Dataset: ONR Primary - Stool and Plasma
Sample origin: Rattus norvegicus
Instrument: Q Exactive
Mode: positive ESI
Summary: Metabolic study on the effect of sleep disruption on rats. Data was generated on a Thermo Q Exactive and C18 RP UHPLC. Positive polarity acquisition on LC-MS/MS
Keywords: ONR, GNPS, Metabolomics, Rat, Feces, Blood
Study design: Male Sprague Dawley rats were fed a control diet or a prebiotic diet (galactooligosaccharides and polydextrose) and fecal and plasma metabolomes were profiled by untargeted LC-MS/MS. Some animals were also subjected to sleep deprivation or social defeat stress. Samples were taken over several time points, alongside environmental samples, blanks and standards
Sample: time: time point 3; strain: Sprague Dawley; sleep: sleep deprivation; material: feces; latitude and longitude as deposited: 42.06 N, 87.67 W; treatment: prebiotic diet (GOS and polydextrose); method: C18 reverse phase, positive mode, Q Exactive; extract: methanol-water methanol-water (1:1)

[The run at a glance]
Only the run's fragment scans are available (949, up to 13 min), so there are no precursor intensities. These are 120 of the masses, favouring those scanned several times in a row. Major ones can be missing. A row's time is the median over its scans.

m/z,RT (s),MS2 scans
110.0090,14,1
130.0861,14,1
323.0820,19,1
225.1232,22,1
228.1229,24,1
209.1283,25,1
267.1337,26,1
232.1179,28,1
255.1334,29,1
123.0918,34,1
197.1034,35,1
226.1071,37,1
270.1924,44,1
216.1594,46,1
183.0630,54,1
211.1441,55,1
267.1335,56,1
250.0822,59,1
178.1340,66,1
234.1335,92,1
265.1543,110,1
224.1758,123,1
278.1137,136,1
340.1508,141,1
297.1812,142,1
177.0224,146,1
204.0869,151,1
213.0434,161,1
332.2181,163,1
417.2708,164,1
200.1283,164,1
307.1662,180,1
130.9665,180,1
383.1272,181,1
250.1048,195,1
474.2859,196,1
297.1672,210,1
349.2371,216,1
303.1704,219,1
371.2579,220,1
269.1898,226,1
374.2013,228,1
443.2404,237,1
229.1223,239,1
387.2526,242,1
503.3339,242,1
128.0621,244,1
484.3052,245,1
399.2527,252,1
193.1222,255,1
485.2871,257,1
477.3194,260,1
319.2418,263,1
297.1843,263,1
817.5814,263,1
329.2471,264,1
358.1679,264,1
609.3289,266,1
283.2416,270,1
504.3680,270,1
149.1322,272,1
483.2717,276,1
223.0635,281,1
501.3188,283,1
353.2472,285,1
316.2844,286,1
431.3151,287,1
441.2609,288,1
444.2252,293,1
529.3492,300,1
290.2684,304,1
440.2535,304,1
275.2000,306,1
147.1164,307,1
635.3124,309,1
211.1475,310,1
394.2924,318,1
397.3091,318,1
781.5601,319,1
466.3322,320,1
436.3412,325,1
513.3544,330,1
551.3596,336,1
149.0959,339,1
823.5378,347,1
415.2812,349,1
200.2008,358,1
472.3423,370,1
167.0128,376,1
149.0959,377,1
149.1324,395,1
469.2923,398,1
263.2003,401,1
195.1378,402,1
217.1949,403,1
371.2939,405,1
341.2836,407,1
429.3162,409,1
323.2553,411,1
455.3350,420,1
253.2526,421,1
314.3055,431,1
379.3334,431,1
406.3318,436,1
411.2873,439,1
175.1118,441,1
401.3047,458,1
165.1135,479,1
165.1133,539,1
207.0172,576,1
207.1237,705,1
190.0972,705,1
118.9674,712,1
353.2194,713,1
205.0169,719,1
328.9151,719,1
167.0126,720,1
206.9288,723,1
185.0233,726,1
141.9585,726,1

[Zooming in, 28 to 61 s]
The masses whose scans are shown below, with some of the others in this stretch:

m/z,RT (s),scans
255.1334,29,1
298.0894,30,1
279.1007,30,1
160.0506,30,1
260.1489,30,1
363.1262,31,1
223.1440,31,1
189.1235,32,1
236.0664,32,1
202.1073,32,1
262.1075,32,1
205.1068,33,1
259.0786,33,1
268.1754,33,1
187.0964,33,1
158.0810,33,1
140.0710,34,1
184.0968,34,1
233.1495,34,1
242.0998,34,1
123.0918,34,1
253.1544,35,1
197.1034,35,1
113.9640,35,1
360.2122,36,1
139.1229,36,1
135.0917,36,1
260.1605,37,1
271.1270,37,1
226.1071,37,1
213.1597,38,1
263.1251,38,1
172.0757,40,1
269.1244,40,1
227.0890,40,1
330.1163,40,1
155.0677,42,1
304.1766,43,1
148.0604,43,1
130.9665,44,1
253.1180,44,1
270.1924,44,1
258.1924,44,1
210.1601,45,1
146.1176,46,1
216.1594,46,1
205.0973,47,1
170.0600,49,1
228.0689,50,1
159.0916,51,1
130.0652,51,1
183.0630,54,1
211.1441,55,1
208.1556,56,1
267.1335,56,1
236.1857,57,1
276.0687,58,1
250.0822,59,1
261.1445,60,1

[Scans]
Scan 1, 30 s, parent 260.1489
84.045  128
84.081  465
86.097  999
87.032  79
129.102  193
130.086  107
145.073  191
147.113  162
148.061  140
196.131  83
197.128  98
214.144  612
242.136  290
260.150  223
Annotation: Tentative composition C12H22NO5+. Confidence 0.74.
Fragment ions:
  84.045 C4H6NO+ (loss of C8H16O4)
  84.081 C5H10N+ (loss of C7H12O5)
  86.097 C5H12N+ (loss of C7H10O5)
  130.086 C6H12NO2+ (loss of C6H10O3)
  148.061 C5H10NO4+ (loss of C7H12O)
  214.144 C11H20NO3+ (loss of CH2O2)
  260.150 precursor

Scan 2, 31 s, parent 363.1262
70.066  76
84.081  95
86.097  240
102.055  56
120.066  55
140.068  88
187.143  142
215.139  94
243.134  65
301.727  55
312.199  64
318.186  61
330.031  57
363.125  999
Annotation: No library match. No confident formula. Low-mass fragments fit 120.066 C4H10NO3+, 102.055 C4H8NO2+, 86.097 C5H12N+, 84.081 C5H10N+, 70.066 C4H8N+. Often a marker: 86.097 (leucine or isoleucine immonium), 84.081 (lysine or pipecolate immonium), 70.066 (proline immonium); isomers are possible.

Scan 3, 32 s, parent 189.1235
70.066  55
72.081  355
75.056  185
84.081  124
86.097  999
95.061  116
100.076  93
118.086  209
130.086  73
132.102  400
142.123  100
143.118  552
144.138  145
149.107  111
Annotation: Formula C8H16N2O3, ion [M+H]+. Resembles Gly-Ile (N(C(=O)CN)C(C(=O)O)C(C)CC) but not peak for peak; possibly an isomer.
Fragment ions:
  70.066 C4H8N+ (loss of C4H9NO3)
  72.081 C4H10N+ (loss of C4H7NO3)
  75.056 C2H7N2O+ (loss of C6H10O2)
  84.081 C5H10N+ (loss of C3H7NO3)
  86.097 C5H12N+ (loss of C3H5NO3)
  118.086 C5H12NO2+ (loss of C3H5NO)
  130.086 C6H12NO2+ (loss of C2H5NO)
  132.102 C6H14NO2+ (loss of C2H3NO)
  143.118 C7H15N2O+ (loss of CH2O2)

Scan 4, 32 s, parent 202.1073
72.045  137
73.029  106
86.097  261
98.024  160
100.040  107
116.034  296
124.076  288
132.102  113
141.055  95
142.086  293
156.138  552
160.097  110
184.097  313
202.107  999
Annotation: Likely pantothenic acid, CC(C)(CO)C(O)C(=O)NCCC(=O)O (C9H17NO5, [M+H-H2O]+). Confidence 0.84. Class: Organooxygen compounds.
Fragment ions:
  72.045 C3H6NO+ (loss of C6H10O3)
  73.029 C3H5O2+ (loss of C6H11NO2)
  86.097 C5H12N+ (loss of C4H4O4)
  98.024 C4H4NO2+ (loss of C5H12O2)
  100.040 C4H6NO2+ (loss of C5H10O2)
  116.034 C4H6NO3+ from *C(=O)NCCC(=O)O
  124.076 C7H10NO+ (loss of C2H6O3)
  132.102 C6H14NO2+ (loss of C3H2O2)
  141.055 C7H9O3+ (loss of C2H7NO)
  142.086 C7H12NO2+ (loss of C2H4O2)
  160.097 C7H14NO3+ (loss of C2H2O)
  184.097 C9H14NO3+ (loss of H2O)
  202.107 precursor
Chance of each structure for C9H17NO5 [M+H-H2O]+:
  pantothenic acid, CC(C)(CO)C(O)C(=O)NCCC(=O)O, p=0.84
  other, p=0.16

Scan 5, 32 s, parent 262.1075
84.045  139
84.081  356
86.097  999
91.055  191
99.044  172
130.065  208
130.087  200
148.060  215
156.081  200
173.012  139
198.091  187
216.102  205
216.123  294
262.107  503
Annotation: Composition C14H16NO4+; not identified further. Confidence 0.99. Class: Carboxylic acids and derivatives.
Fragment ions:
  84.045 C4H6NO+ (loss of C10H10O3)
  84.081 C5H10N+ (loss of C9H6O4)
  91.055 C7H7+ (loss of C7H9NO4)
  99.044 C5H7O2+ (loss of C9H9NO2)
  130.065 C9H8N+ (loss of C5H8O4)
  130.087 C6H12NO2+ (loss of C8H4O2)
  148.060 C5H10NO4+ (loss of C9H6)
  156.081 C11H10N+ (loss of C3H6O4)
  198.091 C13H12NO+ (loss of CH2O2 + H2O)
  216.102 C13H14NO2+ (loss of CH2O2)
  262.107 precursor

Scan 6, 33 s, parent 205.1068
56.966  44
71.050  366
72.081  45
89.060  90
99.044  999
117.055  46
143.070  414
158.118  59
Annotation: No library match. Candidate ion formulas, none certain: C9H17O5+, score 0.92. The first would be C9H16O5 as [M+H]+. If C9H17O5+: fragment formulas: 143.070 C7H11O3+, 117.055 C5H9O3+, 99.044 C5H7O2+, 89.060 C4H9O2+, 71.050 C4H7O+.

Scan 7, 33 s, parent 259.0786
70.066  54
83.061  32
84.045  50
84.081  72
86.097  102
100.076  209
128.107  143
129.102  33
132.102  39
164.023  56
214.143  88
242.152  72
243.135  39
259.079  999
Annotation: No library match. No confident formula. Low-mass fragments fit 100.076 C5H10NO+.

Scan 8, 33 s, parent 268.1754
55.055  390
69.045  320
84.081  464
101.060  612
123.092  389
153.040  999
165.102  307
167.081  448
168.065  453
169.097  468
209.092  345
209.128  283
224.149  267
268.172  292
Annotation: Tentative composition C11H26NO6+. Another ion of the same compound would help confirm this. Confidence 0.69.
Fragment ions:
  55.055 C4H7+
  84.081 C5H10N+
  101.060 C5H9O2+
  153.040 C4H9O6+ (loss of C7H17N)
  224.149 C9H22NO5+ (loss of C2H4O)

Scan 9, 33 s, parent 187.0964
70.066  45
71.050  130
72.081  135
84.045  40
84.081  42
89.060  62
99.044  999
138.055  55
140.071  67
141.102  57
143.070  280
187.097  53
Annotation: Tentatively 2-(2-hydroxyethoxy)ethyl 4-oxopentanoate, CC(=O)CCC(=O)OCCOCCO (C9H16O5, [M+H-H2O]+). Confidence 0.62.
Fragment ions:
  71.050 C4H7O+ (loss of C5H8O3)
  89.060 C4H9O2+ (loss of C5H6O2)
  99.044 C5H7O2+ (loss of C4H8O2)
  143.070 C7H11O3+ (loss of C2H4O)
  187.097 precursor
Chance of each structure for C9H16O5 [M+H-H2O]+:
  2-(2-hydroxyethoxy)ethyl 4-oxopentanoate, CC(=O)CCC(=O)OCCOCCO, p=0.62
  other, p=0.38

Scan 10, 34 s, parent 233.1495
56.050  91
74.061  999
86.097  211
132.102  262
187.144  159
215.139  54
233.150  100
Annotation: Likely formula C10H20N2O4 ([M+H]+, ion C10H21N2O4+). Confidence 0.99.
Fragment ions:
  56.050 C3H6N+ (loss of C7H15NO4)
  74.061 C3H8NO+ (loss of C7H13NO3)
  86.097 C5H12N+ (loss of C5H9NO4)
  132.102 C6H14NO2+ (loss of C4H7NO2)
  187.144 C9H19N2O2+ (loss of CH2O2)
  215.139 C10H19N2O3+ (loss of H2O)
  233.150 precursor

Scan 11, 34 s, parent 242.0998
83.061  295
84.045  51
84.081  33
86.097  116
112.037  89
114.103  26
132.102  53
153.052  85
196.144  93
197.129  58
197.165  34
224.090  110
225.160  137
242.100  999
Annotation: Composition C9H17NNaO5+; not identified further.

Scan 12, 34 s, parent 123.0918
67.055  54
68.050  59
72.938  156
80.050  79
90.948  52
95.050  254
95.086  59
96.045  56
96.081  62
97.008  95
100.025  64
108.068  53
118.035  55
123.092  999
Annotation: Tentative composition C7H11N2+. May be an in-source fragment.

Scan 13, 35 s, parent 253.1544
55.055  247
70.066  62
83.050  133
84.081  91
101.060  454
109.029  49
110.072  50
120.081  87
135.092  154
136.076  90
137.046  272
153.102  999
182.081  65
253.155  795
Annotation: Composition C13H21N2O3+; not identified further. A better scan would help confirm this. Confidence 0.94.
Fragment ions:
  55.055 C4H7+ (loss of C9H14N2O3)
  70.066 C4H8N+ (loss of C9H13NO3)
  83.050 C5H7O+ (loss of C8H14N2O2)
  84.081 C5H10N+ (loss of C8H11NO3)
  101.060 C5H9O2+ (loss of C8H12N2O)
  109.029 C6H5O2+ (loss of C7H16N2O)
  120.081 C8H10N+ (loss of C5H11NO3)
  135.092 C8H11N2+ (loss of C5H10O3)
  136.076 C8H10NO+ (loss of C5H11NO2)
  153.102 C8H13N2O+ (loss of C5H8O2)
  182.081 C9H12NO3+ (loss of C4H9N)
  253.155 precursor

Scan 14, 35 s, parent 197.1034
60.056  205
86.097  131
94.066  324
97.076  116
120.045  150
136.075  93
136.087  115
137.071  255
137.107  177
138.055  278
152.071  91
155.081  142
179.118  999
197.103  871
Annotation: Tentative composition C8H13N4O2+. Confidence 0.75.
Fragment ions:
  86.097 C5H12N+ (loss of C3HN3O2)
  94.066 C6H8N+ (loss of C2H5N3O2)
  97.076 C5H9N2+ (loss of C3H4N2O2)
  120.045 C7H6NO+ (loss of CH7N3O)
  136.087 C7H10N3+ (loss of CH3NO2)
  137.071 C7H9N2O+ (loss of CH4N2O)
  138.055 C7H8NO2+ (loss of CH5N3)
  197.103 precursor

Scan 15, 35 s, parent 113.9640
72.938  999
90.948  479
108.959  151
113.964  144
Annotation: Reads as iron adduct ion (FeC2H4NO+). Confidence 0.97.

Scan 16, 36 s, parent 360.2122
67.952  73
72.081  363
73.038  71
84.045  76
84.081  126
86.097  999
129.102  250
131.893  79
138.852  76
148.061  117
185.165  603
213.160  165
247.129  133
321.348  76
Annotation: Likely formula C16H29N3O6 ([M+H]+, ion C16H30N3O6+). Confidence 0.95. Class: Polypeptides.
Fragment ions:
  72.081 C4H10N+
  84.045 C4H6NO+
  84.081 C5H10N+
  86.097 C5H12N+
  129.102 C6H13N2O+
  148.061 C5H10NO4+
  185.165 C10H21N2O+ (loss of C6H9NO5)
  213.160 C11H21N2O2+ (loss of C5H9NO4)
  247.129 C10H19N2O5+ (loss of C6H11NO)
Chance of each structure for C16H29N3O6 [M+H]+:
  Leu-Val-Glu, CC(C)CC(N)C(=O)NC(C(=O)NC(CCC(=O)O)C(=O)O)C(C)C, p=0.18
  Ile-Val-Glu, CCC(C)C(N)C(=O)NC(C(=O)NC(CCC(=O)O)C(=O)O)C(C)C, p=0.09
  Val-Leu-Glu, CC(C)CC(NC(=O)C(N)C(C)C)C(=O)NC(CCC(=O)O)C(=O)O, p=0.04
  other, p=0.69

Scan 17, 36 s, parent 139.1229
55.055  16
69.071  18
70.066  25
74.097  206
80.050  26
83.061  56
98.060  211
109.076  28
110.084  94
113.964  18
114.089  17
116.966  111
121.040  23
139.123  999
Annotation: Tentative composition C8H15N2+. Confidence 0.89.
Fragment ions:
  55.055 C4H7+ (loss of C4H8N2)
  69.071 C5H9+ (loss of C3H6N2)
  70.066 C4H8N+ (loss of C4H7N)
  74.097 C4H12N+ (loss of C4H3N)
  80.050 C5H6N+ (loss of C3H9N)
  83.061 C4H7N2+ (loss of C4H8)
  109.076 C6H9N2+ (loss of C2H6)
  139.123 precursor

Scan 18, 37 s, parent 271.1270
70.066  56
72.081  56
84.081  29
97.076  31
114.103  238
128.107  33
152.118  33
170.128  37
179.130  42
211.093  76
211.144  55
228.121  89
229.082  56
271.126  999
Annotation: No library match. No confident formula. Precursor loses HNCO to 228.121. Low-mass fragments fit 152.118 C8H14N3+, 128.107 C7H14NO+, 114.103 C5H12N3+, 97.076 C5H9N2+, 84.081 C5H10N+, 72.081 C4H10N+, 70.066 C4H8N+. Often a marker: 70.066 (proline immonium); isomers are possible.

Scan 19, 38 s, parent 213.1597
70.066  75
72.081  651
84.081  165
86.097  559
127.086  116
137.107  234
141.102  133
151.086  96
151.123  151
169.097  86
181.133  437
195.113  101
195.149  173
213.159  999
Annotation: Composition C11H21N2O2+; not identified further. Confidence 1.00.
Fragment ions:
  70.066 C4H8N+ (loss of C7H13NO2)
  72.081 C4H10N+ (loss of C7H11NO2)
  84.081 C5H10N+ (loss of C6H11NO2)
  86.097 C5H12N+ (loss of C6H9NO2)
  127.086 C6H11N2O+ (loss of C5H10O)
  137.107 C8H13N2+ (loss of C3H8O2)
  141.102 C7H13N2O+ (loss of C4H8O)
  151.086 C8H11N2O+
  151.123 C9H15N2+ (loss of C2H6O2)
  169.097 C8H13N2O2+ (loss of C3H8)
  181.133 C10H17N2O+ (loss of CH4O)
  195.149 C11H19N2O+ (loss of H2O)
  213.159 precursor

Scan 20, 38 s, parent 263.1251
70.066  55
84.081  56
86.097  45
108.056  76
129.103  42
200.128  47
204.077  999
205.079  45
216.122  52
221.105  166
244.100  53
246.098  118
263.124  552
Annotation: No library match. Candidate ion formulas, none certain: C11H15N6O2+, score 0.28. Precursor loses NH3 to 246.098. Low-mass fragments fit 108.056 C5H6N3+, 84.081 C5H10N+, 70.066 C4H8N+.

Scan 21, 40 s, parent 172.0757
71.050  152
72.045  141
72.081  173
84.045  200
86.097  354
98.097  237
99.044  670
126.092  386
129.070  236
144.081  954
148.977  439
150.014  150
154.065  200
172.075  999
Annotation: Composition C11H10NO+; not identified further.

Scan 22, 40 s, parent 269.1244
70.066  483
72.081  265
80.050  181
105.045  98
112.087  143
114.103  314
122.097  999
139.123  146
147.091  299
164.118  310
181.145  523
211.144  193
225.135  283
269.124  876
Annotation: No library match. Candidate ion formulas, none certain: C11H17N4O4+, score 0.56. The first would be C11H16N4O4 as [M+H]+. If C11H17N4O4+: fragments: 225.135 C10H17N4O2+, 181.145 C9H17N4+, 164.118 C9H14N3+, 147.091 C9H11N2+, 139.123 C8H15N2+, 122.097 C8H12N+, 114.103 C5H12N3+, 112.087 C5H10N3+, 105.045 C6H5N2+, 80.050 C5H6N+, 72.081 C4H10N+, 70.066 C4H8N+. Precursor loses CO2 to 225.135.

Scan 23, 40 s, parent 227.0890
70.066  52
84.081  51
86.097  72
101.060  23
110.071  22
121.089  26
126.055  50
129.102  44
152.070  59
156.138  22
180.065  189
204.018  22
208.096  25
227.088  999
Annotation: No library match. No confident formula. Low-mass fragments fit 110.071 C5H8N3+, 101.060 C5H9O2+, 84.081 C5H10N+, 70.066 C4H8N+. Often a marker: 84.081 (lysine or pipecolate immonium), 70.066 (proline immonium); isomers are possible.

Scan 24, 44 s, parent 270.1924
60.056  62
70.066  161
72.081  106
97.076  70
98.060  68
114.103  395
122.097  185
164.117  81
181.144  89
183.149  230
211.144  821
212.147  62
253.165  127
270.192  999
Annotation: Likely formula C12H23N5O2 ([M+H]+, ion C12H24N5O2+). Confidence 0.78.
Fragment ions:
  70.066 C4H8N+
  72.081 C4H10N+ (loss of C8H14N4O2)
  97.076 C5H9N2+ (loss of C7H15N3O2)
  98.060 C5H8NO+ (loss of C7H16N4O)
  114.103 C5H12N3+ (loss of C7H12N2O2)
  122.097 C8H12N+ (loss of C4H12N4O2)
  181.144 C9H17N4+ (loss of C3H7NO2)
  183.149 C10H19N2O+ (loss of C2H5N3O)
  211.144 C11H19N2O2+ (loss of CH5N3)
  253.165 C12H21N4O2+ (loss of NH3)
  270.192 precursor
Chance of each structure for C12H23N5O2 [M+H]+:
  cyclo(L-Leu-Arg), CC(C)CC1NC(=O)C(CCCNC(=N)N)NC1=O, p=0.14
  other, p=0.86

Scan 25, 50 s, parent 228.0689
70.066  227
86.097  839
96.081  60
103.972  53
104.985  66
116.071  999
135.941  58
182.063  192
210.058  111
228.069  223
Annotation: Likely formula C10H13NO3S ([M+H]+, ion C10H14NO3S+). Confidence 0.88.
Fragment ions:
  70.066 C4H8N+ (loss of C6H6O3S)
  96.081 C6H10N+ (loss of C4H4O3S)
  116.071 C5H10NO2+ (loss of C5H4OS)
  182.063 C9H12NOS+ (loss of CH2O2)
  228.069 precursor
Chance of each structure for C10H13NO3S [M+H]+:
  O=C(O)C1CCCN1C(=O)C1CC=CS1 (in silico), p=0.18
  other, p=0.82

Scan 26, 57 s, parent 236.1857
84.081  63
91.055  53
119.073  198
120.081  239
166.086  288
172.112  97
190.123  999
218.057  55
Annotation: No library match. No confident formula.

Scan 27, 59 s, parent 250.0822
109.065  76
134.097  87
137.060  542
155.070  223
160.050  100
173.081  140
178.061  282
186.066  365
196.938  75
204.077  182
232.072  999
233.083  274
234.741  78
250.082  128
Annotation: Composition C11H12N3O4+; not identified further. Confidence 0.98.
Fragment ions:
  109.065 C7H9O+ (loss of C4H3N3O3)
  134.097 C9H12N+ (loss of C2N2O4)
  137.060 C8H9O2+ (loss of C3H3N3O2)
  155.070 C8H11O3+ (loss of C3HN3O)
  178.061 C8H8N3O2+ (loss of C3H4O2)
  186.066 C10H8N3O+ (loss of CH2O2 + H2O)
  204.077 C10H10N3O2+ (loss of CH2O2)
  232.072 C11H10N3O3+ (loss of H2O)
  250.082 precursor

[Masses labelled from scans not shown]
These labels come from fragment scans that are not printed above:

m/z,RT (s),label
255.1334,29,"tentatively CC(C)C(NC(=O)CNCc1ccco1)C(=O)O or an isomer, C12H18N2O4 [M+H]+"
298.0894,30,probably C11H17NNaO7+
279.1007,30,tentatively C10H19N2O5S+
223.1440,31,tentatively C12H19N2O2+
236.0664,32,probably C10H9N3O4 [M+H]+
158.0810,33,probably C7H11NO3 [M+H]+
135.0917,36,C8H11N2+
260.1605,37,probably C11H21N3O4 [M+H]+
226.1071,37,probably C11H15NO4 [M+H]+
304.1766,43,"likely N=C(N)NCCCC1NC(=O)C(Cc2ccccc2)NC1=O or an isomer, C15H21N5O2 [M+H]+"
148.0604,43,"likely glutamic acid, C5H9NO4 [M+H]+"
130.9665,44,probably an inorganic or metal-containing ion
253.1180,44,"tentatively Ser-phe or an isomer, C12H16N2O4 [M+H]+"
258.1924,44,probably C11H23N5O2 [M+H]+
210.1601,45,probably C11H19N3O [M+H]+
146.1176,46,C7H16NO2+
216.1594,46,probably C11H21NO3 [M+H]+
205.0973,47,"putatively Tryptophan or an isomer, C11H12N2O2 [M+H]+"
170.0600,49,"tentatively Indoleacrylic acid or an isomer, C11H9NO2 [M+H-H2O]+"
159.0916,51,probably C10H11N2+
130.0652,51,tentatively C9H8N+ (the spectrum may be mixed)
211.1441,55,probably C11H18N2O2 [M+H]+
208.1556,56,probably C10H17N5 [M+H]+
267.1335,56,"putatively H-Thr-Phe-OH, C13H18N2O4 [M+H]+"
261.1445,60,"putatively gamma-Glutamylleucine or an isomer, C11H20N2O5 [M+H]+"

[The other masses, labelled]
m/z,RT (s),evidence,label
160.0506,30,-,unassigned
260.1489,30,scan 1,tentatively C12H22NO5+
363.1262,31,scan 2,unassigned
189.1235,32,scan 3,"tentatively Gly-Ile or an isomer, C8H16N2O3 [M+H]+"
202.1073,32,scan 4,"likely pantothenic acid, C9H17NO5 [M+H-H2O]+"
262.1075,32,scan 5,C14H16NO4+
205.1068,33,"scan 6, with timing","probably [M+H]+ of the molecule that gives 187.0964 (tentatively 2-(2-hydroxyethoxy)ethyl 4-oxopentanoate), usually a lab contaminant"
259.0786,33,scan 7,unassigned
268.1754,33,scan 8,tentatively C11H26NO6+
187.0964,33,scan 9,"tentatively 2-(2-hydroxyethoxy)ethyl 4-oxopentanoate, C9H16O5 [M+H-H2O]+, usually a lab contaminant"
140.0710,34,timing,probably [M+H-H2O]+ of the molecule that gives 158.0810 (C7H11NO3)
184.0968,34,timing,probably [M+H-2H2O]+ of the molecule that gives 202.1073 (likely pantothenic acid)
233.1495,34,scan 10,probably C10H20N2O4 [M+H]+
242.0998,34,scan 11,probably C9H17NNaO5+
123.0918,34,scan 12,tentatively C7H11N2+
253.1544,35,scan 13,probably C13H21N2O3+
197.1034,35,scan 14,tentatively C8H13N4O2+
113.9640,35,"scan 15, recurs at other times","probably an iron adduct ion (perhaps background, or a peak's tail)"
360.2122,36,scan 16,probably C16H29N3O6 [M+H]+
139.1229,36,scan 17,tentatively C8H15N2+
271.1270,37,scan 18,unassigned
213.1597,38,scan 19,C11H21N2O2+
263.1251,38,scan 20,unassigned
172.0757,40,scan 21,probably C11H10NO+
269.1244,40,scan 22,unassigned
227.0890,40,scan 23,unassigned
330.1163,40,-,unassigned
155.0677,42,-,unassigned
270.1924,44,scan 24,probably C12H23N5O2 [M+H]+
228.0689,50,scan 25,probably C10H13NO3S [M+H]+
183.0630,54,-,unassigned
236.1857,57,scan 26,unassigned
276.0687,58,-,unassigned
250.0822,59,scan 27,C11H12N3O4+

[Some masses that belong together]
- At 32 s, 2 masses probably come from one molecule, likely pantothenic acid (C9H17NO5): 202.1073 [M+H-H2O]+ and 184.0968 [M+H-2H2O]+.
- At 33 s, 2 masses probably come from one molecule, tentatively 2-(2-hydroxyethoxy)ethyl 4-oxopentanoate (C9H16O5), usually a lab contaminant: 187.0964 [M+H-H2O]+ and 205.1068 [M+H]+.
- At 33 s, 2 masses probably come from one molecule, C7H11NO3: 158.0810 [M+H]+ and 140.0710 [M+H-H2O]+.